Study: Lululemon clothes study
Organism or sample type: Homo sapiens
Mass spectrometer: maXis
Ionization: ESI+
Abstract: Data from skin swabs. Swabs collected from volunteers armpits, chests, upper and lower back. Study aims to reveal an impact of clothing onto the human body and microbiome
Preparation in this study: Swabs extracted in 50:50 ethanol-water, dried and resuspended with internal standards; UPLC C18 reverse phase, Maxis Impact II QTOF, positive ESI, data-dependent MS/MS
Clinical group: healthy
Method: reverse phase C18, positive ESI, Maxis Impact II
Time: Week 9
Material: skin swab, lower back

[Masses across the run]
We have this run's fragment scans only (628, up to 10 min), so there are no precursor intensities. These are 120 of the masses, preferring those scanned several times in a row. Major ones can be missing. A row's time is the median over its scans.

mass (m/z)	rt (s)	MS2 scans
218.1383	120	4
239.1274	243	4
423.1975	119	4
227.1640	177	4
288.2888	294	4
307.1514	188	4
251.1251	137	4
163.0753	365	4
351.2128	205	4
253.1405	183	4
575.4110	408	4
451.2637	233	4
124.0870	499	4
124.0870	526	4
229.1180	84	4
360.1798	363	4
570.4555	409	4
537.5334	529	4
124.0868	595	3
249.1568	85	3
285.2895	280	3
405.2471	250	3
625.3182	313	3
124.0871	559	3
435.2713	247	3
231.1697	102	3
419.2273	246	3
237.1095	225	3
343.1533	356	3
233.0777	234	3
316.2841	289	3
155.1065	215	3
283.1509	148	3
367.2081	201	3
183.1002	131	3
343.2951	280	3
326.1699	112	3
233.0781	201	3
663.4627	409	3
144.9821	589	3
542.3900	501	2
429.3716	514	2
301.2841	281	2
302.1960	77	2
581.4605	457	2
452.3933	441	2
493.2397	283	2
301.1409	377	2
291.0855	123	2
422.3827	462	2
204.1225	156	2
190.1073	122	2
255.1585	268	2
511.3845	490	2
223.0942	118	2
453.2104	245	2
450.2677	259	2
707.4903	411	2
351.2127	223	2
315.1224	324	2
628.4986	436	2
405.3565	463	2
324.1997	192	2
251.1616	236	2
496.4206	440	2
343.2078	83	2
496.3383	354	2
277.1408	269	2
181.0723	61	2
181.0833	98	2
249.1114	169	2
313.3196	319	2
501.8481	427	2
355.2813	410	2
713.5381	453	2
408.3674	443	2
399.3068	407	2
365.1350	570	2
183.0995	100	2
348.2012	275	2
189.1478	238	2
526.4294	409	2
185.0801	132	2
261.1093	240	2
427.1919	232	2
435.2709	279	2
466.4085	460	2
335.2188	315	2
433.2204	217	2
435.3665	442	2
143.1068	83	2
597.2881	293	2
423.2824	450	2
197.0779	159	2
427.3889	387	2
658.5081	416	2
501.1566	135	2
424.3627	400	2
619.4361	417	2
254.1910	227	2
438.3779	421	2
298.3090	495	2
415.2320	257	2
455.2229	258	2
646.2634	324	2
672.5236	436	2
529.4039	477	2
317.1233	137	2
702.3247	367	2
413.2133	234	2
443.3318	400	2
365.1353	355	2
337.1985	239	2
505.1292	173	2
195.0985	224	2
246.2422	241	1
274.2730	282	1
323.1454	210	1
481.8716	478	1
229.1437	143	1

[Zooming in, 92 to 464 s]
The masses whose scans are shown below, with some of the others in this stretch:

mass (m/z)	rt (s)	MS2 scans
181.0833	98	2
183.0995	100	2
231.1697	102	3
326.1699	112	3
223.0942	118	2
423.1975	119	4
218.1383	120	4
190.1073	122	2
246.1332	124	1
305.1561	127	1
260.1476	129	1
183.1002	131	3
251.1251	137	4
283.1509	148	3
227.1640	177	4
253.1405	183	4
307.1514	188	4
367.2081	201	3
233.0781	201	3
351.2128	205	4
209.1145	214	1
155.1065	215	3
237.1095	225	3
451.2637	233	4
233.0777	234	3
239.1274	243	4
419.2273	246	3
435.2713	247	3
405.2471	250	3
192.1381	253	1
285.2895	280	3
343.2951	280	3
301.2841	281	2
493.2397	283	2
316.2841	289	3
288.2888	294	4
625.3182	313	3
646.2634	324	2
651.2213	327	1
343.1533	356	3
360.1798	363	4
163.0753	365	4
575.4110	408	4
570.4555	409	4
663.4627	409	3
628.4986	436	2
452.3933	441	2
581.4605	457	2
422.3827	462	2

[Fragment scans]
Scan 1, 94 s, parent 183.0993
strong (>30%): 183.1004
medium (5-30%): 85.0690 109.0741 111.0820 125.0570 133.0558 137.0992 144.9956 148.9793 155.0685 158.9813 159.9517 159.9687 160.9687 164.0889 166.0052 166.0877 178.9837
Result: Tentative composition C8H16NaO3+. A better scan would help confirm this.

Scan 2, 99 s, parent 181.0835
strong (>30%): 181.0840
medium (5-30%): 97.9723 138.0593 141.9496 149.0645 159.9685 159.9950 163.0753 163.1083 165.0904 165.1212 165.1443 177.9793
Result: Reads as inorganic or metal-containing ion. A better scan would help confirm this.

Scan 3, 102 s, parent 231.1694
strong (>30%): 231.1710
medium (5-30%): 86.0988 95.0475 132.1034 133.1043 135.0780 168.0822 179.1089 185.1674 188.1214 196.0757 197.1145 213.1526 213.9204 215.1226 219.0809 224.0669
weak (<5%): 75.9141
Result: Tentative composition C11H23N2O3+. A better scan would help confirm this.

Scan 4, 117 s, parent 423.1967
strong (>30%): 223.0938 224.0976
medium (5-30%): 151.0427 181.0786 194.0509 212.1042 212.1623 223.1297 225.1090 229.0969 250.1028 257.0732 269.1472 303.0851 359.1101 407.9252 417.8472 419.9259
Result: Tentative composition C20H32NaO8+. A better scan would help confirm this.
Peaks:
  225.1090 = C10H18NaO4+
  223.1297 = C11H20NaO3+
  223.0938 = C10H16NaO4+

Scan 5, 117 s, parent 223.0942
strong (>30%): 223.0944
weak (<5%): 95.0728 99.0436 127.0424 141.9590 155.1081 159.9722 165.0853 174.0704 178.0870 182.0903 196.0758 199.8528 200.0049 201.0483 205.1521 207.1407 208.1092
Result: Tentative composition C10H16NaO4+. A better scan would help confirm this.

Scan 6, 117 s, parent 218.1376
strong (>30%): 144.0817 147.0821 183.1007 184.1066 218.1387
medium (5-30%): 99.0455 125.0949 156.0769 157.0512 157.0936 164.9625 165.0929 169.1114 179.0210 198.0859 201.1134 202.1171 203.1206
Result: Tentative composition C10H20NO4+.

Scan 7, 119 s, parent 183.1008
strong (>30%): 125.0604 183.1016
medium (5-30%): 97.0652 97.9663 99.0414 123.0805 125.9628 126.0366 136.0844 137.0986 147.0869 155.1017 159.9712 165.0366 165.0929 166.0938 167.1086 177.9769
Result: Likely formula C10H14O3 ([M+H]+, ion C10H15O3+).

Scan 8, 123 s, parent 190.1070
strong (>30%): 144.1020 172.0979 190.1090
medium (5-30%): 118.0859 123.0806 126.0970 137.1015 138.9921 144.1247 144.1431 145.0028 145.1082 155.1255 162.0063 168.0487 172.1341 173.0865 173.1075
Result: Composition C8H16NO4+; not identified further. Likely class: Carboxylic acids and derivatives. A better scan would help confirm this.
Peaks:
  190.1090 = precursor
  172.0979 = C8H14NO3+
  144.1020 = C7H14NO2+
  118.0859 = C5H12NO2+

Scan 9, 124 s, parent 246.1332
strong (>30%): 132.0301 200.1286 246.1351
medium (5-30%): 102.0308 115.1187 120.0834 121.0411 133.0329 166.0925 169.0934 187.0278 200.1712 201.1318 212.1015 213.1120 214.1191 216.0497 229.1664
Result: Tentative composition C11H20NO5+. A better scan would help confirm this.
Peaks:
  246.1351 = precursor
  200.1286 = C10H18NO3+
  132.0301 = C4H6NO4+

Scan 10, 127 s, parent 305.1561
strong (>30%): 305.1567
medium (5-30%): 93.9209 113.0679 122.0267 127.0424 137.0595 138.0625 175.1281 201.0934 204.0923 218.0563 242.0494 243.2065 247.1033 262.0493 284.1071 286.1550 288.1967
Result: Tentative composition C12H26NaO7+. This ion alone may not settle the call.

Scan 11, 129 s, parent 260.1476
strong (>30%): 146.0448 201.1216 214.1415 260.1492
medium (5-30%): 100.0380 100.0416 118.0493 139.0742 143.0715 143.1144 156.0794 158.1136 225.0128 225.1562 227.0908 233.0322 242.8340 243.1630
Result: Tentative composition C12H22NO5+. A better scan would help confirm this.
Peaks:
  260.1492 = precursor
  214.1415 = C11H20NO3+
  156.0794 = C11H10N+
  146.0448 = C5H8NO4+
  143.0715 = C7H11O3+
  139.0742 = C8H11O2+
  118.0493 = C4H8NO3+
  100.0380 = C4H6NO2+

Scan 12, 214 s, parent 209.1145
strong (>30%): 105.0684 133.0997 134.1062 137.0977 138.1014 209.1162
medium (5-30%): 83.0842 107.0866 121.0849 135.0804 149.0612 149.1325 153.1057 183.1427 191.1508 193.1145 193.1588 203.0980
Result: Composition C10H18NaO3+; not identified further. This ion alone may not settle the call.
Peaks:
  209.1162 = precursor
  137.0977 = C9H13O+
  135.0804 = C9H11O+
  121.0849 = C5H13O3+
  107.0866 = C8H11+
  83.0842 = C6H11+

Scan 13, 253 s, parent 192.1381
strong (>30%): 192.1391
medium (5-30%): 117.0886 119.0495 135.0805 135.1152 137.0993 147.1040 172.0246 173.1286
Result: Likely formula C12H17NO ([M+H]+, ion C12H18NO+).
Peaks:
  192.1391 = precursor
  135.1152 = C10H15+
  135.0805 = C9H11O+
  119.0495 = C8H7O+
Ranked candidates for C12H17NO [M+H]+:
  DEET, CCN(CC)C(=O)c1cccc(C)c1 37%
  other 63%

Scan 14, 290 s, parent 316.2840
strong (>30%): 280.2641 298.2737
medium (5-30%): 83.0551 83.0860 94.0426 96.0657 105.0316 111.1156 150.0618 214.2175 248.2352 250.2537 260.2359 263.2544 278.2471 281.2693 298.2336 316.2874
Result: Composition C18H38NO3+; not identified further.
Peaks:
  298.2737 = C18H36NO2+
  280.2641 = C18H34NO+
  250.2537 = C17H32N+
  248.2352 = C17H30N+
  214.2175 = C13H28NO+
  111.1156 = C8H15+
  83.0860 = C6H11+

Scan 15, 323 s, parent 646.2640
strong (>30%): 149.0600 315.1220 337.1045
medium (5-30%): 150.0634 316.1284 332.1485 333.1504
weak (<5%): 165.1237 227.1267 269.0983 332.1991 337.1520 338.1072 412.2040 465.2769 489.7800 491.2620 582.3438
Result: Likely Diethylene glycol dibenzoate, O=C(OCCOCCOC(=O)c1ccccc1)c1ccccc1 (C18H18O5, [2M+NH4]+). This ion alone may not settle the call.
Peaks:
  332.1485 = C18H22NO5+
  315.1220 = C18H19O5+
  149.0600 = C9H9O2+ (piece *CCOC(=O)c1ccccc1)

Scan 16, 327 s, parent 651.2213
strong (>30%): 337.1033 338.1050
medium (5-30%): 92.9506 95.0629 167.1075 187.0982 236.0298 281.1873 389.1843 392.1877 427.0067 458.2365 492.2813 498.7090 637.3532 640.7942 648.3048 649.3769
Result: Elutes with scan 15, and the two masses fit one molecule, C18H18O5, as [2M+NH4]+ there and [2M+Na]+ here. Best structure, with high confidence: Diethylene glycol dibenzoate, O=C(OCCOCCOC(=O)c1ccccc1)c1ccccc1 (C18H18O5, [2M+Na]+). Likely class: Benzene and substituted derivatives. This ion alone may not settle the call.
Peaks:
  187.0982 = C9H15O4+
  167.1075 = C10H15O2+

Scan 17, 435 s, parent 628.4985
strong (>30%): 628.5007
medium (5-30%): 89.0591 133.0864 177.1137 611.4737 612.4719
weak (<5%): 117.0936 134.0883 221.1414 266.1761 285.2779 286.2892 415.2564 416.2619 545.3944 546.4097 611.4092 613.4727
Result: Composition C32H70NO10+; not identified further. Likely class: Organooxygen compounds.
Peaks:
  628.5007 = precursor
  612.4719 = C31H66NO10+
  611.4737 = C32H67O10+
  415.2564 = C18H39O10+
  285.2779 = C18H37O2+
  266.1761 = C15H24NO3+
  177.1137 = C8H17O4+
  133.0864 = C6H13O3+
  89.0591 = C4H9O2+

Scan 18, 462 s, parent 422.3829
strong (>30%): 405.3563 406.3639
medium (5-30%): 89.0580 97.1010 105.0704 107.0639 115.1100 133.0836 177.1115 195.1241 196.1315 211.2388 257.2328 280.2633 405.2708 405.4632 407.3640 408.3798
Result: Likely formula C23H48O5 ([M+NH4]+, ion C23H52NO5+). Likely class: Organooxygen compounds.
Peaks:
  405.3563 = C23H49O5+
  195.1241 = C8H19O5+
  115.1100 = C7H15O+
  105.0704 = C8H9+
  97.1010 = C7H13+
Ranked candidates for C23H48O5 [M+NH4]+:
  2-[2-[2-(2-pentadecoxyethoxy)ethoxy]ethoxy]ethanol, CCCCCCCCCCCCCCCOCCOCCOCCOCCO 46%
  CC(C)CCCC(C)CCCC(C)CCOCCOCCOCCOCCO 3%
  other 51%

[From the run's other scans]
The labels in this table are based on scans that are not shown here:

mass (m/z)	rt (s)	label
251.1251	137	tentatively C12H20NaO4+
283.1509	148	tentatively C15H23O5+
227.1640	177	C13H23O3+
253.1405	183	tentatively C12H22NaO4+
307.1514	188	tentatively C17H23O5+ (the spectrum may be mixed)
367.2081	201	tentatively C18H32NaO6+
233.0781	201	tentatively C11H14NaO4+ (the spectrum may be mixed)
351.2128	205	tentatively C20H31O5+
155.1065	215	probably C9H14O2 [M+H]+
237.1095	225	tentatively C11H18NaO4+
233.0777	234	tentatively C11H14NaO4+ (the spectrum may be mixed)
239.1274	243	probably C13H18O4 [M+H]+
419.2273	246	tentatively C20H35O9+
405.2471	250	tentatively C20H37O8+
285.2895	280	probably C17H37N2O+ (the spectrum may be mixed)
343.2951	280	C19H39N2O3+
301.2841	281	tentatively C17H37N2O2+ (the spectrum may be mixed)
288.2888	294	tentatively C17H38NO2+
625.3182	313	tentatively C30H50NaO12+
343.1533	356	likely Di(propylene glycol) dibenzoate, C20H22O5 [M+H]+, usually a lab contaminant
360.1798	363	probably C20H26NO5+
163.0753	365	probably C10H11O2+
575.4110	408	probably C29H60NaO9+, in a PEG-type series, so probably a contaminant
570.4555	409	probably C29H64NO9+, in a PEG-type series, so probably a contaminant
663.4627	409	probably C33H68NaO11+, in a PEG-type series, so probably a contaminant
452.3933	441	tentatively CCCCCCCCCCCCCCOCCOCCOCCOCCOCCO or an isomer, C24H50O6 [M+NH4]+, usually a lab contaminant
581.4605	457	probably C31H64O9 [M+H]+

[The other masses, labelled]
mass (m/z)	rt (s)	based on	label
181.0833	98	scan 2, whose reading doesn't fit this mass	no label
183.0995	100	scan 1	tentatively C8H16NaO3+
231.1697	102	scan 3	tentatively C11H23N2O3+
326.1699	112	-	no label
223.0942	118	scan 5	tentatively C10H16NaO4+
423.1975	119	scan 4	tentatively C20H32NaO8+
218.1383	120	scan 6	tentatively C10H20NO4+
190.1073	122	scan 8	probably C8H16NO4+
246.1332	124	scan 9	tentatively C11H20NO5+
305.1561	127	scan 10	tentatively C12H26NaO7+
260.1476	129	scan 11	tentatively C12H22NO5+
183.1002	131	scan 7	probably C10H14O3 [M+H]+
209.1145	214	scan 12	probably C10H18NaO3+
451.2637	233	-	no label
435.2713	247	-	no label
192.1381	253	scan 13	probably C12H17NO [M+H]+
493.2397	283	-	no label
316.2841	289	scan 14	C18H38NO3+
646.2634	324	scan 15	likely Diethylene glycol dibenzoate, C18H18O5 [2M+NH4]+, usually a lab contaminant
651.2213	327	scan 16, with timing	probably [2M+Na]+ of the molecule that gives 646.2634 (likely Diethylene glycol dibenzoate), usually a lab contaminant
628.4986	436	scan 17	C32H70NO10+
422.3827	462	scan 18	probably C23H48O5 [M+NH4]+

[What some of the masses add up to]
- At 324 s, 2 masses probably come from one molecule, likely Diethylene glycol dibenzoate (C18H18O5), usually a lab contaminant: 646.2634 [2M+NH4]+ and 651.2213 [2M+Na]+.